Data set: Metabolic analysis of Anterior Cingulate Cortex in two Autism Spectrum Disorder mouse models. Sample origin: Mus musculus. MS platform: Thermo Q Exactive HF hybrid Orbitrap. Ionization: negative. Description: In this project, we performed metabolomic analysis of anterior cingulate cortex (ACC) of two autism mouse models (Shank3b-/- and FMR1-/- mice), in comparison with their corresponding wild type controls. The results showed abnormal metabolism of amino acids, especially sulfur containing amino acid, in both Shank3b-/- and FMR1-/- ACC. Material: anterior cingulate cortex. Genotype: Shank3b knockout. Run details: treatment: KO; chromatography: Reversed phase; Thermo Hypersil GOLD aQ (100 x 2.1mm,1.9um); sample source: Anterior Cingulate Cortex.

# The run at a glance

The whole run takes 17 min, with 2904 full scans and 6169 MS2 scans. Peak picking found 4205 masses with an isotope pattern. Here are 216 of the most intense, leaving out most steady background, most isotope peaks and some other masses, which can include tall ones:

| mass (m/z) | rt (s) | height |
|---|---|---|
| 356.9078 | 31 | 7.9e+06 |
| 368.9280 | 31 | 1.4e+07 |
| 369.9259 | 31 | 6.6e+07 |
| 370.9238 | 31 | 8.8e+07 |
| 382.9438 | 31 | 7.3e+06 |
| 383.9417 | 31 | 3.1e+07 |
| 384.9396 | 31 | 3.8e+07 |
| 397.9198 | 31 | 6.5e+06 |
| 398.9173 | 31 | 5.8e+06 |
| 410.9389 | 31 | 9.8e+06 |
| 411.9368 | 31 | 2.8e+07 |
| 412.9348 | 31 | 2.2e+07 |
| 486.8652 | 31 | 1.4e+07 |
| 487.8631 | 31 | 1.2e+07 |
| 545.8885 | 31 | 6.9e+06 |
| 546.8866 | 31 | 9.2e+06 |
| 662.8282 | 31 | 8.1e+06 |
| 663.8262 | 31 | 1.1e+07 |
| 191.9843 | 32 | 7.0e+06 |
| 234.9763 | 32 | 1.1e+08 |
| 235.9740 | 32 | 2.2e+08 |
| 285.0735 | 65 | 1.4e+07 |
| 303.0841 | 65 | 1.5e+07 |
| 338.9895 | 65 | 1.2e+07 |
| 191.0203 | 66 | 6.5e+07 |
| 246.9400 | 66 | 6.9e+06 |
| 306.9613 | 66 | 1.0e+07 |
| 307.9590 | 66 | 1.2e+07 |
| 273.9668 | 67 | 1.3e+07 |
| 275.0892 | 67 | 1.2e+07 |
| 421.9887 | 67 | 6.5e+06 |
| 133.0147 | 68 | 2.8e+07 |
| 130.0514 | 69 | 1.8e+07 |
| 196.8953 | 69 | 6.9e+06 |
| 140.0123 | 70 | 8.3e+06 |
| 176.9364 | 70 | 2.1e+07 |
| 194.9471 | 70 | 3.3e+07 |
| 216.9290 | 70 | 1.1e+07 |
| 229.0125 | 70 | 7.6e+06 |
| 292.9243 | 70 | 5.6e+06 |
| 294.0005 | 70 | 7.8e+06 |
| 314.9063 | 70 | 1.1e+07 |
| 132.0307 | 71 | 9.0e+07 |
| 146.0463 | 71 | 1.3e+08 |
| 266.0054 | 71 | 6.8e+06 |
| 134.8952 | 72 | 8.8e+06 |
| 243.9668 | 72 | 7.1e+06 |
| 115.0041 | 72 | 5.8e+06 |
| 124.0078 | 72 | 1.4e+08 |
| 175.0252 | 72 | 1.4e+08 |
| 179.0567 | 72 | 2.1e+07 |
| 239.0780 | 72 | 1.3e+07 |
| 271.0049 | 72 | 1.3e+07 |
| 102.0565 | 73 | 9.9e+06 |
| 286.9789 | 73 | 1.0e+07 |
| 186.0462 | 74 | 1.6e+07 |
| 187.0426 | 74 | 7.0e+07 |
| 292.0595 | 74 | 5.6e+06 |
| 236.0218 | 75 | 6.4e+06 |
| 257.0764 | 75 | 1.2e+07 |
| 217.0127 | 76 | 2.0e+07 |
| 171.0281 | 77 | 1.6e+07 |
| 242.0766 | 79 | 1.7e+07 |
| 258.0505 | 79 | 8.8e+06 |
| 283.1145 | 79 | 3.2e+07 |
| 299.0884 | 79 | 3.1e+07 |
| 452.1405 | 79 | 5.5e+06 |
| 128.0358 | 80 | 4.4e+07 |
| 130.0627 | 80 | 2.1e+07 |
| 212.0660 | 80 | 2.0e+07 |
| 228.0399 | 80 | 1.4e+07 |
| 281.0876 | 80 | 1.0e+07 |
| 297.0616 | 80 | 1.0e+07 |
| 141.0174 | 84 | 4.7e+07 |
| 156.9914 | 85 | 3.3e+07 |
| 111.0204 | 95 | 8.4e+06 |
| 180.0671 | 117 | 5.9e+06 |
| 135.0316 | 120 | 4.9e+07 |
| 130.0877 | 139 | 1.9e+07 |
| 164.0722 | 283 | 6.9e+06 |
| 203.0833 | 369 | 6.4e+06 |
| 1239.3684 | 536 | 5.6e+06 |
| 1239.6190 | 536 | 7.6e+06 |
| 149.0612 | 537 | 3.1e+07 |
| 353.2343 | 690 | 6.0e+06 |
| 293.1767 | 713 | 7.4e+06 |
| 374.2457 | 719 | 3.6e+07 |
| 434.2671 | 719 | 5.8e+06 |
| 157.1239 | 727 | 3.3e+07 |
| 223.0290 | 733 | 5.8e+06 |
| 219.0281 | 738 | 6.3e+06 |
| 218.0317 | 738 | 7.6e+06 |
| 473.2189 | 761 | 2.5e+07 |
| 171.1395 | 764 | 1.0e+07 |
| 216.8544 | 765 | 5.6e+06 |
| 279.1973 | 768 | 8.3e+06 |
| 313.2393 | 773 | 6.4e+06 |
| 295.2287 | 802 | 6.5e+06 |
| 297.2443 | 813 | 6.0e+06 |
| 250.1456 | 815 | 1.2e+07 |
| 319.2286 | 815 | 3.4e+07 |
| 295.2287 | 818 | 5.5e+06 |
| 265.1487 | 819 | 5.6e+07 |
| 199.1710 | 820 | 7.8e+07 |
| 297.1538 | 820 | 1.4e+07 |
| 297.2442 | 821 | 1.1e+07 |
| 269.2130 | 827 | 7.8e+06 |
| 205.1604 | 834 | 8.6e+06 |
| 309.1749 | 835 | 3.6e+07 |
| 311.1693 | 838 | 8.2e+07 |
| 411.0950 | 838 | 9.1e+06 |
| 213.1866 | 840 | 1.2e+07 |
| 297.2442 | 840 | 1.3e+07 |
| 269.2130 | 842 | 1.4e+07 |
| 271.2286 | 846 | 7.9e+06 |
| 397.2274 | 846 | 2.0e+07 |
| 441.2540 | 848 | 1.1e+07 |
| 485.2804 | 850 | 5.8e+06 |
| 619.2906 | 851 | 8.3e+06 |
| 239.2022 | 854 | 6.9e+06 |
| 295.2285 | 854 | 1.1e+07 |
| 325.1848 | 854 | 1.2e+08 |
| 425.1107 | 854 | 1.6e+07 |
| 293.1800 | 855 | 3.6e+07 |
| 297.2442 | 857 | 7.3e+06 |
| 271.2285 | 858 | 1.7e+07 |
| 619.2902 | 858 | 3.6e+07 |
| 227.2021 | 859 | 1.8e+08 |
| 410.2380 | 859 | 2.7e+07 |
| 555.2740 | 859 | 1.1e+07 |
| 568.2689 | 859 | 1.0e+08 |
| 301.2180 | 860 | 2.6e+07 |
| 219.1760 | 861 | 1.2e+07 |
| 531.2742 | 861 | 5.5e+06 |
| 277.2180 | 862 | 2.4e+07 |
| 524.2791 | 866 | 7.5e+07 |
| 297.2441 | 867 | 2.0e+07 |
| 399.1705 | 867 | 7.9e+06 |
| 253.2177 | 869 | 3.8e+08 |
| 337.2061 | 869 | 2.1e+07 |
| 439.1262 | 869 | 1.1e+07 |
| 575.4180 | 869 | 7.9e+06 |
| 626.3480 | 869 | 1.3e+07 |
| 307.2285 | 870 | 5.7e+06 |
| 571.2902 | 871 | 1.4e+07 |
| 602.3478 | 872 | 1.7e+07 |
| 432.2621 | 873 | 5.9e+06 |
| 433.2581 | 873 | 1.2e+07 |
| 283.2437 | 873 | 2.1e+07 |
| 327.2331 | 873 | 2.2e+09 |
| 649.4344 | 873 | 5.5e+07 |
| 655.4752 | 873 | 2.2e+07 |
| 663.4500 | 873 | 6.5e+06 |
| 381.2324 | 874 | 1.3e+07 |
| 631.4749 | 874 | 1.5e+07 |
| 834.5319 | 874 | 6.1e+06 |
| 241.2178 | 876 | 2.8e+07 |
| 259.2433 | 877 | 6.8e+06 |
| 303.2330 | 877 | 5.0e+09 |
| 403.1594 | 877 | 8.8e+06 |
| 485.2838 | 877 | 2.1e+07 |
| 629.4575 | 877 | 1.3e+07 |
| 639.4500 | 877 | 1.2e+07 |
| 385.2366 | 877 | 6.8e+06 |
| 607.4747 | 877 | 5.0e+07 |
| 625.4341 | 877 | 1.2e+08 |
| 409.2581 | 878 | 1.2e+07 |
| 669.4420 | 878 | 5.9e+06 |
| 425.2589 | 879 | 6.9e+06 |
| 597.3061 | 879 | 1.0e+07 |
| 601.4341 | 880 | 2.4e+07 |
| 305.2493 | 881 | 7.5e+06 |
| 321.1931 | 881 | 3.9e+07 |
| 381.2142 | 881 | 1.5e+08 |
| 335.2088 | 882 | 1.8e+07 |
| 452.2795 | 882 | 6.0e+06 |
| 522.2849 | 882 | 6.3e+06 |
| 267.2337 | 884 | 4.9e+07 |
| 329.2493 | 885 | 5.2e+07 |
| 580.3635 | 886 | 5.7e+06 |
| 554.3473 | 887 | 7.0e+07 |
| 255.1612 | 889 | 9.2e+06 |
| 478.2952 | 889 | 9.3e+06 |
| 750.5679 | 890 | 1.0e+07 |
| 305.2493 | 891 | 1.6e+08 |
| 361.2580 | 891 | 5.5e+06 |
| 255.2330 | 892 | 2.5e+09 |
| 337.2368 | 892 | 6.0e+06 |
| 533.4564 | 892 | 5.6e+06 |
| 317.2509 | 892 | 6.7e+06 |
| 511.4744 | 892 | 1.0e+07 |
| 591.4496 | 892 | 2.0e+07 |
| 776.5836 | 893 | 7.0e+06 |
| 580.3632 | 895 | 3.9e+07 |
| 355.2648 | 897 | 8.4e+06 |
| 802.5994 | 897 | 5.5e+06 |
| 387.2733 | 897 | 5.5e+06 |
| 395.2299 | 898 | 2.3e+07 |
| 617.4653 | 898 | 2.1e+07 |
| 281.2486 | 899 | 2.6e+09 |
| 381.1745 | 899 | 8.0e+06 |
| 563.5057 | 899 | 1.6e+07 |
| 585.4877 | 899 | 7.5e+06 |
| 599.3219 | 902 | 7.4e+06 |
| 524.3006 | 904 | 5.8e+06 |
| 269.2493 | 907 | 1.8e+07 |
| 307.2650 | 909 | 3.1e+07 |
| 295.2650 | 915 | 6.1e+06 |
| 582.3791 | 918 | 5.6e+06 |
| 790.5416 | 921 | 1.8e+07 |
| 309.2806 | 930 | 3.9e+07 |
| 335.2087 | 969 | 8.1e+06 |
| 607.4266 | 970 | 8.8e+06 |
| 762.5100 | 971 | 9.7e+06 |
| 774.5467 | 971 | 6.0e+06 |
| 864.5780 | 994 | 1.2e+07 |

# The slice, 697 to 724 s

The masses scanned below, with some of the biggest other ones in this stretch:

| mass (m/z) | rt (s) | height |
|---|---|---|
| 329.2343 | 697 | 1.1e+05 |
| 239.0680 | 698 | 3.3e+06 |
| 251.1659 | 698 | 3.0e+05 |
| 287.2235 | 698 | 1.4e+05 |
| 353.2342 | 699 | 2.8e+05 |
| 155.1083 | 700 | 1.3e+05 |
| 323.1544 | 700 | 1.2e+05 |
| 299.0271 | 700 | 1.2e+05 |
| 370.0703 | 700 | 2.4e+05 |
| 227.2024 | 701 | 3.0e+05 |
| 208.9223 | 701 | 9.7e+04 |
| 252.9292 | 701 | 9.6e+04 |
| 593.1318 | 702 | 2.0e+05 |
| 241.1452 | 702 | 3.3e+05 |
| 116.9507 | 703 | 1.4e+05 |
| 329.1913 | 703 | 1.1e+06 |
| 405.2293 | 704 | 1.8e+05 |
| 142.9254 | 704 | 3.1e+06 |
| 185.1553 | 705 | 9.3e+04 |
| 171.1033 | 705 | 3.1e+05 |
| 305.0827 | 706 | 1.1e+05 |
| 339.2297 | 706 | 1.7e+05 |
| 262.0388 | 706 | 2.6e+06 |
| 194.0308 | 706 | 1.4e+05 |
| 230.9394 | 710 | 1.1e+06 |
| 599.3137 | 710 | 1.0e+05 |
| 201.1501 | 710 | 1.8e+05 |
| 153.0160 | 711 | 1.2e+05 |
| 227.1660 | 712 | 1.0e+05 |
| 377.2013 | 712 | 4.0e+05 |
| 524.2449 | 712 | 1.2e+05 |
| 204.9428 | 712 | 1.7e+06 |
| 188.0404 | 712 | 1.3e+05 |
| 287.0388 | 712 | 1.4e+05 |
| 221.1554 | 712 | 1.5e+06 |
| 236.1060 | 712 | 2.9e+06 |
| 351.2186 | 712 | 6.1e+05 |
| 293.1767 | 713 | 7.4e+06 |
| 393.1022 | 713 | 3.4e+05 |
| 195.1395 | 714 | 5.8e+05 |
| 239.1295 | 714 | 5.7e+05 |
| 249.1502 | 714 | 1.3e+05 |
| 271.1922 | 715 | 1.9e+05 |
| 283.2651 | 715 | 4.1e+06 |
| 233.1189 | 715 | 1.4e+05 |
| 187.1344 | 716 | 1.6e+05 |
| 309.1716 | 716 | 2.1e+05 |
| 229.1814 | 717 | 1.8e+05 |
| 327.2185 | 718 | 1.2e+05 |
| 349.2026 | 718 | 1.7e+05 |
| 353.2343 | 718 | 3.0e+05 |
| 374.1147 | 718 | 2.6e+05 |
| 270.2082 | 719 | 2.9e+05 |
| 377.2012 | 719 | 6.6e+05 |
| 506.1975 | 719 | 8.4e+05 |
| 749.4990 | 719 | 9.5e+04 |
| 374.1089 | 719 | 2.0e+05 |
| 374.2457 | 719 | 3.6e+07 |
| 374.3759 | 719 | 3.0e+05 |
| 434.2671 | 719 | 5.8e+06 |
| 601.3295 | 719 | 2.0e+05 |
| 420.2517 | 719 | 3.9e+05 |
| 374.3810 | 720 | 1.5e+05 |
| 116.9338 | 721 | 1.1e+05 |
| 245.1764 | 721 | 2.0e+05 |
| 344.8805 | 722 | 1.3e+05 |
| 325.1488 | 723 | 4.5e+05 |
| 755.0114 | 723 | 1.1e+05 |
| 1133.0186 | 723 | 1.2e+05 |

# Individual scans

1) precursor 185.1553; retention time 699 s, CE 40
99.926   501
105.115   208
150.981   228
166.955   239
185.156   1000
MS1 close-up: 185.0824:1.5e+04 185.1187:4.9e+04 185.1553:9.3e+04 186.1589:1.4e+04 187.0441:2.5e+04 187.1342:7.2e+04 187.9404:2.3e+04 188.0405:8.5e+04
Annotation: Likely formula C11H22O2 ([M-H]-, ion C11H21O2-).

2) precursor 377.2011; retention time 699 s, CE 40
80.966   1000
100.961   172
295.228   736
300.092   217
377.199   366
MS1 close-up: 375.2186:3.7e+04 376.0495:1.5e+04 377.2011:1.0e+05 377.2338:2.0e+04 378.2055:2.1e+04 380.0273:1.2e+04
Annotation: Ion formula probably C18H33O6S-. Estimated probability 0.73.
Peak formulas, by exact mass: 377.199: C18H33O6S- precursor; 295.228: C18H31O3- (loss of H2O3S); 80.966: HO3S-

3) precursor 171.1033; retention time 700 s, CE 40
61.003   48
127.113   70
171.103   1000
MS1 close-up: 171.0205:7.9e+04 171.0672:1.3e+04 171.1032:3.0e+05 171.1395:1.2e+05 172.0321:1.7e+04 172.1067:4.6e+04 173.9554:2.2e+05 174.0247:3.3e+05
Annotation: Ion formula C9H15O3-; adduct and structure open. This scan alone may not settle the call. Estimated probability 0.94.
Peak formulas, by exact mass: 171.103: C9H15O3- precursor; 127.113: C8H15O- (loss of CO2)

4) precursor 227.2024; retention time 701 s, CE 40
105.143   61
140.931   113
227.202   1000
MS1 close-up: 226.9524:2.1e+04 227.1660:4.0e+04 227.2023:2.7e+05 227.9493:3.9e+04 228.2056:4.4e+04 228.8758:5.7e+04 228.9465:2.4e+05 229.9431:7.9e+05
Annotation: Ion formula probably C14H27O2-. This scan alone may not settle the call.

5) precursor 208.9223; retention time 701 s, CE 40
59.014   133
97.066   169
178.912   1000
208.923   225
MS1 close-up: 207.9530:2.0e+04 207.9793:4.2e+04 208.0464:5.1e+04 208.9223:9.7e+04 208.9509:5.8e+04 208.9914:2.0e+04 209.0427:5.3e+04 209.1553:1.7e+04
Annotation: Likely inorganic or metal-containing ion. Estimated probability 0.80. The spectrum may be mixed.

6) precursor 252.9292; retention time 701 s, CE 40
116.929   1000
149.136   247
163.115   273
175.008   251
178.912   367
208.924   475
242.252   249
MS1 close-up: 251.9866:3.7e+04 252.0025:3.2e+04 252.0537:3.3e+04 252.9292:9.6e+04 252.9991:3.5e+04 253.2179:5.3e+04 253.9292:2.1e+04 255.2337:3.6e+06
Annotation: Likely inorganic or metal-containing ion. Estimated probability 0.80. The spectrum may be mixed.

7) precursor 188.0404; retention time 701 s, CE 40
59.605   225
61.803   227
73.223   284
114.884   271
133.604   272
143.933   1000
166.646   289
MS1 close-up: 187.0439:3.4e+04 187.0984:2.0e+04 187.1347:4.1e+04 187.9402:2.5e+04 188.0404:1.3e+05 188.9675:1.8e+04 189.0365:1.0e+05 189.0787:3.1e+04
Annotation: Likely inorganic or metal-containing ion. This scan alone may not settle the call. Estimated probability 0.78.

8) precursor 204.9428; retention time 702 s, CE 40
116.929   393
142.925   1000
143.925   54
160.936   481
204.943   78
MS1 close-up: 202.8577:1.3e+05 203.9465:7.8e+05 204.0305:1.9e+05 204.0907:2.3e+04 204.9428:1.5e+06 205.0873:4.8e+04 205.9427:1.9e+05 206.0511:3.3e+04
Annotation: Likely inorganic or metal-containing ion. Estimated probability 0.80.

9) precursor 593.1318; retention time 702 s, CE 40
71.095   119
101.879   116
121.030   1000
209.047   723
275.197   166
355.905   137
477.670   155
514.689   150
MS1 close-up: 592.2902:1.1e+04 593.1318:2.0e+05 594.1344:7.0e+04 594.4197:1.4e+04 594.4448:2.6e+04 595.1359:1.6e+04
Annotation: Ion formula probably C30H25O13-. Estimated probability 0.73.
Peak formulas, by exact mass: 209.047: C10H9O5-; 121.030: C7H5O2-
Candidates for C30H26O13 [M-H]-, with the chance of each: O=C(O)c1ccc(C(=O)OCCOC(=O)c2ccc(C(=O)OCCOC(=O)c3ccc(C(=O)OCCO)cc3)cc2)cc1: 0.13; none of these: 0.87

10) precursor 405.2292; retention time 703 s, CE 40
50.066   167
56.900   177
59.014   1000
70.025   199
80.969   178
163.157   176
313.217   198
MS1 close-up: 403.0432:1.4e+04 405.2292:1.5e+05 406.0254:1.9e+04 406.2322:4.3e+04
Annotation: Ion formula probably C23H33O6-. Estimated probability 0.79.
Peak formulas, by exact mass: 313.217: C21H29O2- (loss of C2H4O4); 59.014: C2H3O2-

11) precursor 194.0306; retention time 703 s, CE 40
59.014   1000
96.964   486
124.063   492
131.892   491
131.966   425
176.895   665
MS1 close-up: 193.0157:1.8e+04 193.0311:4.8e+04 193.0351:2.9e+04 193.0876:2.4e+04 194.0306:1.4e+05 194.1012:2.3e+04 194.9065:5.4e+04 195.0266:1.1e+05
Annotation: Likely inorganic or metal-containing ion. Estimated probability 0.65.

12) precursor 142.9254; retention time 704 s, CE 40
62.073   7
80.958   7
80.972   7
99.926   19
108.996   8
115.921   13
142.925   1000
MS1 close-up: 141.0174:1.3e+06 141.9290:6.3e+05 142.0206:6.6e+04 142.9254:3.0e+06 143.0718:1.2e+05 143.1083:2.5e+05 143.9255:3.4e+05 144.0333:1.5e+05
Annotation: Likely inorganic or metal-containing ion. Estimated probability 0.65.

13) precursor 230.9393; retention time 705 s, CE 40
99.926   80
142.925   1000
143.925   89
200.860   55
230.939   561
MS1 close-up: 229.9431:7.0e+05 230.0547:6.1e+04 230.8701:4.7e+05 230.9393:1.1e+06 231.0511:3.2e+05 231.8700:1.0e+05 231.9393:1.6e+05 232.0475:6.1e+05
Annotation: Likely inorganic or metal-containing ion. Estimated probability 0.80.

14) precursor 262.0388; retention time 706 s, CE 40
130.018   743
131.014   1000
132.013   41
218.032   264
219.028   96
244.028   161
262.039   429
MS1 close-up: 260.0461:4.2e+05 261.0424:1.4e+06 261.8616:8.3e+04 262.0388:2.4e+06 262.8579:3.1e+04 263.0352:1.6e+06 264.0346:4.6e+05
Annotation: Likely metal adduct ion. Estimated probability 0.60.

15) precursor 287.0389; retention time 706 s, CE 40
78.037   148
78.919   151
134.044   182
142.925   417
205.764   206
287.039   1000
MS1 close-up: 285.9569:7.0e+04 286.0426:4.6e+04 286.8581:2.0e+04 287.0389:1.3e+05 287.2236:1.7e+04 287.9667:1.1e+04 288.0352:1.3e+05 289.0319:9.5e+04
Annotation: Likely inorganic or metal-containing ion. Estimated probability 0.65.

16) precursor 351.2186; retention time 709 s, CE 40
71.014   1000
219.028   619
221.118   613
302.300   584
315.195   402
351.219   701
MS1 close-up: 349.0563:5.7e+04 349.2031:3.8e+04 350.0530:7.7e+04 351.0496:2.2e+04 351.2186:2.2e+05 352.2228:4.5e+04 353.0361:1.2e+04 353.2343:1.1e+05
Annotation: Ion formula C20H31O5-; adduct and structure open.

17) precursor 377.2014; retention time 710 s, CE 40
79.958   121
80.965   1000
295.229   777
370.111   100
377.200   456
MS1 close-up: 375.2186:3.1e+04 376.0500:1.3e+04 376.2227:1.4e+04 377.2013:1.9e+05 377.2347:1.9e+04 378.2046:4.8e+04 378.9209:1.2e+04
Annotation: Ion formula C18H33O6S-; adduct and structure open. Estimated probability 0.99.
Peak formulas, by exact mass: 377.200: C18H33O6S- precursor; 295.229: C18H31O3- (loss of H2O3S); 80.965: HO3S-

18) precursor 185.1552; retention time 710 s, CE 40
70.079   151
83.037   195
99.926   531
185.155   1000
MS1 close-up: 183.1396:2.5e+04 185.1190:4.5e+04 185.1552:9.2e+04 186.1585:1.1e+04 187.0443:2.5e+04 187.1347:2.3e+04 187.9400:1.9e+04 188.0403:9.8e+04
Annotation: Ion formula C11H21O2-; adduct and structure open.

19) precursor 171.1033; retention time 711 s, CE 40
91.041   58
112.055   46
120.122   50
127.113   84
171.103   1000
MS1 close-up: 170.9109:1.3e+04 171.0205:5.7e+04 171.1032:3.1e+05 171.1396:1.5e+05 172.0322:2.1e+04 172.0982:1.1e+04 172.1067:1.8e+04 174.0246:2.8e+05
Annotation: Ion formula C9H15O3-; adduct and structure open. Estimated probability 0.96.
Peak formulas, by exact mass: 171.103: C9H15O3- precursor; 127.113: C8H15O- (loss of CO2); 91.041: C3H7O3- (loss of C6H8)

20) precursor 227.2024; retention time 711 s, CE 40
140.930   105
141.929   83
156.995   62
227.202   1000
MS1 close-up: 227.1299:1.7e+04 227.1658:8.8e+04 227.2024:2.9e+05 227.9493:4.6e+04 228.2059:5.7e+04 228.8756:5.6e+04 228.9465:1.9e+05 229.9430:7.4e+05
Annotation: Ion formula C14H27O2-; adduct and structure open.

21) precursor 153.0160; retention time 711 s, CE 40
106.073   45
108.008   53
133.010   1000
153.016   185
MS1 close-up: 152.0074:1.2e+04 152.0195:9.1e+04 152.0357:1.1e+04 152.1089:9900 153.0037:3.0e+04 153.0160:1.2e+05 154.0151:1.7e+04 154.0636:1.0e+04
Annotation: Ion formula probably C8H3F2O-. Estimated probability 0.55.

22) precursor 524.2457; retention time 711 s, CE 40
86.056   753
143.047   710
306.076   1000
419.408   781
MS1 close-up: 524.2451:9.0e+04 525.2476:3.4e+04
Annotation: Ion formula probably C25H38N3O7S-. Estimated probability 0.53.
Peak formulas, by exact mass: 306.076: C15H14O7-•; 143.047: C5H7N2O3-
Candidates for C25H39N3O7S [M-H]-, with the chance of each: CC(C)(C)c1cc(CSCC(NC(=O)CCC(N)C(=O)O)C(=O)NCC(=O)O)cc(C(C)(C)C)c1O: 0.40; none of these: 0.60

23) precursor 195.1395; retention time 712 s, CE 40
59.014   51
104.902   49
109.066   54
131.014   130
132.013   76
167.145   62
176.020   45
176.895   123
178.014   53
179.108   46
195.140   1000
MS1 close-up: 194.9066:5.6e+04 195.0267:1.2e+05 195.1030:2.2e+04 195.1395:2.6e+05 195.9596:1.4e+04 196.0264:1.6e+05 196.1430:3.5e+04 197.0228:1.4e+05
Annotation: Ion formula probably C12H19O2-.

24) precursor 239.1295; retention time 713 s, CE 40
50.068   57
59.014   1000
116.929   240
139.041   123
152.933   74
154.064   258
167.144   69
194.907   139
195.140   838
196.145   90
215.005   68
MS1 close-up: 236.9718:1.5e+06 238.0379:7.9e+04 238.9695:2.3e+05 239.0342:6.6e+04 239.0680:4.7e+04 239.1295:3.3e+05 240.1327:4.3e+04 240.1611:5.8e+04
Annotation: Ion formula C13H19O4-; adduct and structure open. Estimated probability 0.99.
Peak formulas, by exact mass: 195.140: C12H19O2- (loss of CO2); 167.144: C11H19O- (loss of C2O3); 154.064: C8H10O3-•; 139.041: C7H7O3- (loss of C6H12O); 59.014: C2H3O2- (loss of C11H16O2)

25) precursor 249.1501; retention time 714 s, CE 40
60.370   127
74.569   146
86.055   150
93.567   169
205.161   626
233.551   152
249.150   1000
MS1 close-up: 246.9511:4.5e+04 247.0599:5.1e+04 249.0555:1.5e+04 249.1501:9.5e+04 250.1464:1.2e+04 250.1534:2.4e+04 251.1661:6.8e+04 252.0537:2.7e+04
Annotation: Ion formula C15H21O3-; adduct and structure open. This scan alone may not settle the call.

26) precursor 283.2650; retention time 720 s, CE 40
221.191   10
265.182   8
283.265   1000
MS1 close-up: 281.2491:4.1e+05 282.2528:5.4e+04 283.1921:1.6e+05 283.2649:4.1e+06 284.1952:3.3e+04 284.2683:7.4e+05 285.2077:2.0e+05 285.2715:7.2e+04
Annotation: [M-H]- of C18H36O2; probably stearic acid, CCCCCCCCCCCCCCCCCC(=O)O or a near isomer. Estimated probability 0.79.
Peak formulas, by exact mass: 283.265: C18H35O2- precursor; 221.191: C15H25O-

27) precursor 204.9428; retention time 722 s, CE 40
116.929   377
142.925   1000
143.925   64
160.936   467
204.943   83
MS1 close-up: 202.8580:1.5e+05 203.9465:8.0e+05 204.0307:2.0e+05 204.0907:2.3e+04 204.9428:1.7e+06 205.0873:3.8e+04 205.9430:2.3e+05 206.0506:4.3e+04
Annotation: Likely inorganic or metal-containing ion. Estimated probability 0.80.

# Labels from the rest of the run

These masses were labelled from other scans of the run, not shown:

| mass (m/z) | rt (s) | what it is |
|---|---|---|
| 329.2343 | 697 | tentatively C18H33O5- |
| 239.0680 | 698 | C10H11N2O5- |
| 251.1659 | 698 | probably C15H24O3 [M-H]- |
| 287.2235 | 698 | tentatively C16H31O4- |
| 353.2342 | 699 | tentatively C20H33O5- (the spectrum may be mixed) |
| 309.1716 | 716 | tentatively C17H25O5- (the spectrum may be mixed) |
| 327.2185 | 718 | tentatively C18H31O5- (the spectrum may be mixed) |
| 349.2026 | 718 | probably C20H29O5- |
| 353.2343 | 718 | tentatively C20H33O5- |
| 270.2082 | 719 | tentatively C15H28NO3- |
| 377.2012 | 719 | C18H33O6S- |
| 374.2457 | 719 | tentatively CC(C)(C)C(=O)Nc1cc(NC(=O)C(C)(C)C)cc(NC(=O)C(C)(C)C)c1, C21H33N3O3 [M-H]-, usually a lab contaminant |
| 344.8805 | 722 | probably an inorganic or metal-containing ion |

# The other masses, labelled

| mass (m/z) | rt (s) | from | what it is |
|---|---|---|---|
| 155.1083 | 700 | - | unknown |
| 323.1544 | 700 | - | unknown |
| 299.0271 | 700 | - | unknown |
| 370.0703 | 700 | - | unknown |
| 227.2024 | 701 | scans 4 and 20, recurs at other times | tentatively C14H27O2- (perhaps background, or a peak's tail) |
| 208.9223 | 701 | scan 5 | probably an inorganic or metal-containing ion |
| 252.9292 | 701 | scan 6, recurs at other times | probably an inorganic or metal-containing ion (perhaps background, or a peak's tail) |
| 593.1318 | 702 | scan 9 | tentatively C30H25O13- |
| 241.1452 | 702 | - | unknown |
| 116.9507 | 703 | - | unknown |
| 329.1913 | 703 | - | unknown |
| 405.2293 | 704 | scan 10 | tentatively C23H33O6- |
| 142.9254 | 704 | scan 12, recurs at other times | probably an inorganic or metal-containing ion (perhaps background, or a peak's tail) |
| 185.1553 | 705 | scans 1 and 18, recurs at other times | probably C11H22O2 [M-H]- (perhaps background, or a peak's tail) |
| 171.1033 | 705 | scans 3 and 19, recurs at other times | probably C9H15O3- (perhaps background, or a peak's tail) |
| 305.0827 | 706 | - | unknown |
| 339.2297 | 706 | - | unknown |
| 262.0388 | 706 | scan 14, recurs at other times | probably a metal adduct ion (perhaps background, or a peak's tail) |
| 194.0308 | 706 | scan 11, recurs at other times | probably an inorganic or metal-containing ion (perhaps background, or a peak's tail) |
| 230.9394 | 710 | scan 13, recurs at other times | probably an inorganic or metal-containing ion (perhaps background, or a peak's tail) |
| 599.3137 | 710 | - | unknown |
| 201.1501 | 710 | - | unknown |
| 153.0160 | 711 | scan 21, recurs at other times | tentatively C8H3F2O- (perhaps background, or a peak's tail) |
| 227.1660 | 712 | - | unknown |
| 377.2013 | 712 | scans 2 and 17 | tentatively C18H33O6S- |
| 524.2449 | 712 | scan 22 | tentatively C25H38N3O7S- |
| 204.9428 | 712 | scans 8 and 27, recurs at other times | probably an inorganic or metal-containing ion (perhaps background, or a peak's tail) |
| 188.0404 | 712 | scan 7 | probably an inorganic or metal-containing ion |
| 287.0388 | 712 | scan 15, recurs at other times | probably an inorganic or metal-containing ion (perhaps background, or a peak's tail) |
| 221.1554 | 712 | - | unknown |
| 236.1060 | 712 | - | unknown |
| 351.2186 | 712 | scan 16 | probably C20H31O5- |
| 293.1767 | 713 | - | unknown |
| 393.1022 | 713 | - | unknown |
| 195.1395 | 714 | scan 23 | tentatively C12H19O2- |
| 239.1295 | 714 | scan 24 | C13H19O4- |
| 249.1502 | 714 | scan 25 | probably C15H21O3- |
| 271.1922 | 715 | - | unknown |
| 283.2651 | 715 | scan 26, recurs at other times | likely stearic acid or an isomer, C18H36O2 [M-H]- (perhaps background, or a peak's tail) |
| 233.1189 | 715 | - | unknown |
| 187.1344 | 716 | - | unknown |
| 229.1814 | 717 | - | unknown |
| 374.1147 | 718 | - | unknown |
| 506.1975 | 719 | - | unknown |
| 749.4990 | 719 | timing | probably [2M-H]- of the molecule that gives 374.2457 (C21H33N3O3), usually a lab contaminant |
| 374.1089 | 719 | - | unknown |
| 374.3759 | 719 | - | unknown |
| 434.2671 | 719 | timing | probably [M+CH3COO]- of the molecule that gives 374.2457 (C21H33N3O3), usually a lab contaminant |
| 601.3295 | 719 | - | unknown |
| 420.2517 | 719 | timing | probably [M+HCOO]- of the molecule that gives 374.2457 (C21H33N3O3), usually a lab contaminant |
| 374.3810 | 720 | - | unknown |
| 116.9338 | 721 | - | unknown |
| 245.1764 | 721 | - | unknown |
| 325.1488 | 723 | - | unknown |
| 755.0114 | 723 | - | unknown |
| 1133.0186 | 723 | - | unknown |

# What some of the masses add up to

- At 719 s, 4 masses probably come from one molecule, tentatively CC(C)(C)C(=O)Nc1cc(NC(=O)C(C)(C)C)cc(NC(=O)C(C)(C)C)c1 (C21H33N3O3), usually a lab contaminant: 374.2457 [M-H]-, 420.2517 [M+HCOO]-, 434.2671 [M+CH3COO]- and 749.4990 [2M-H]-.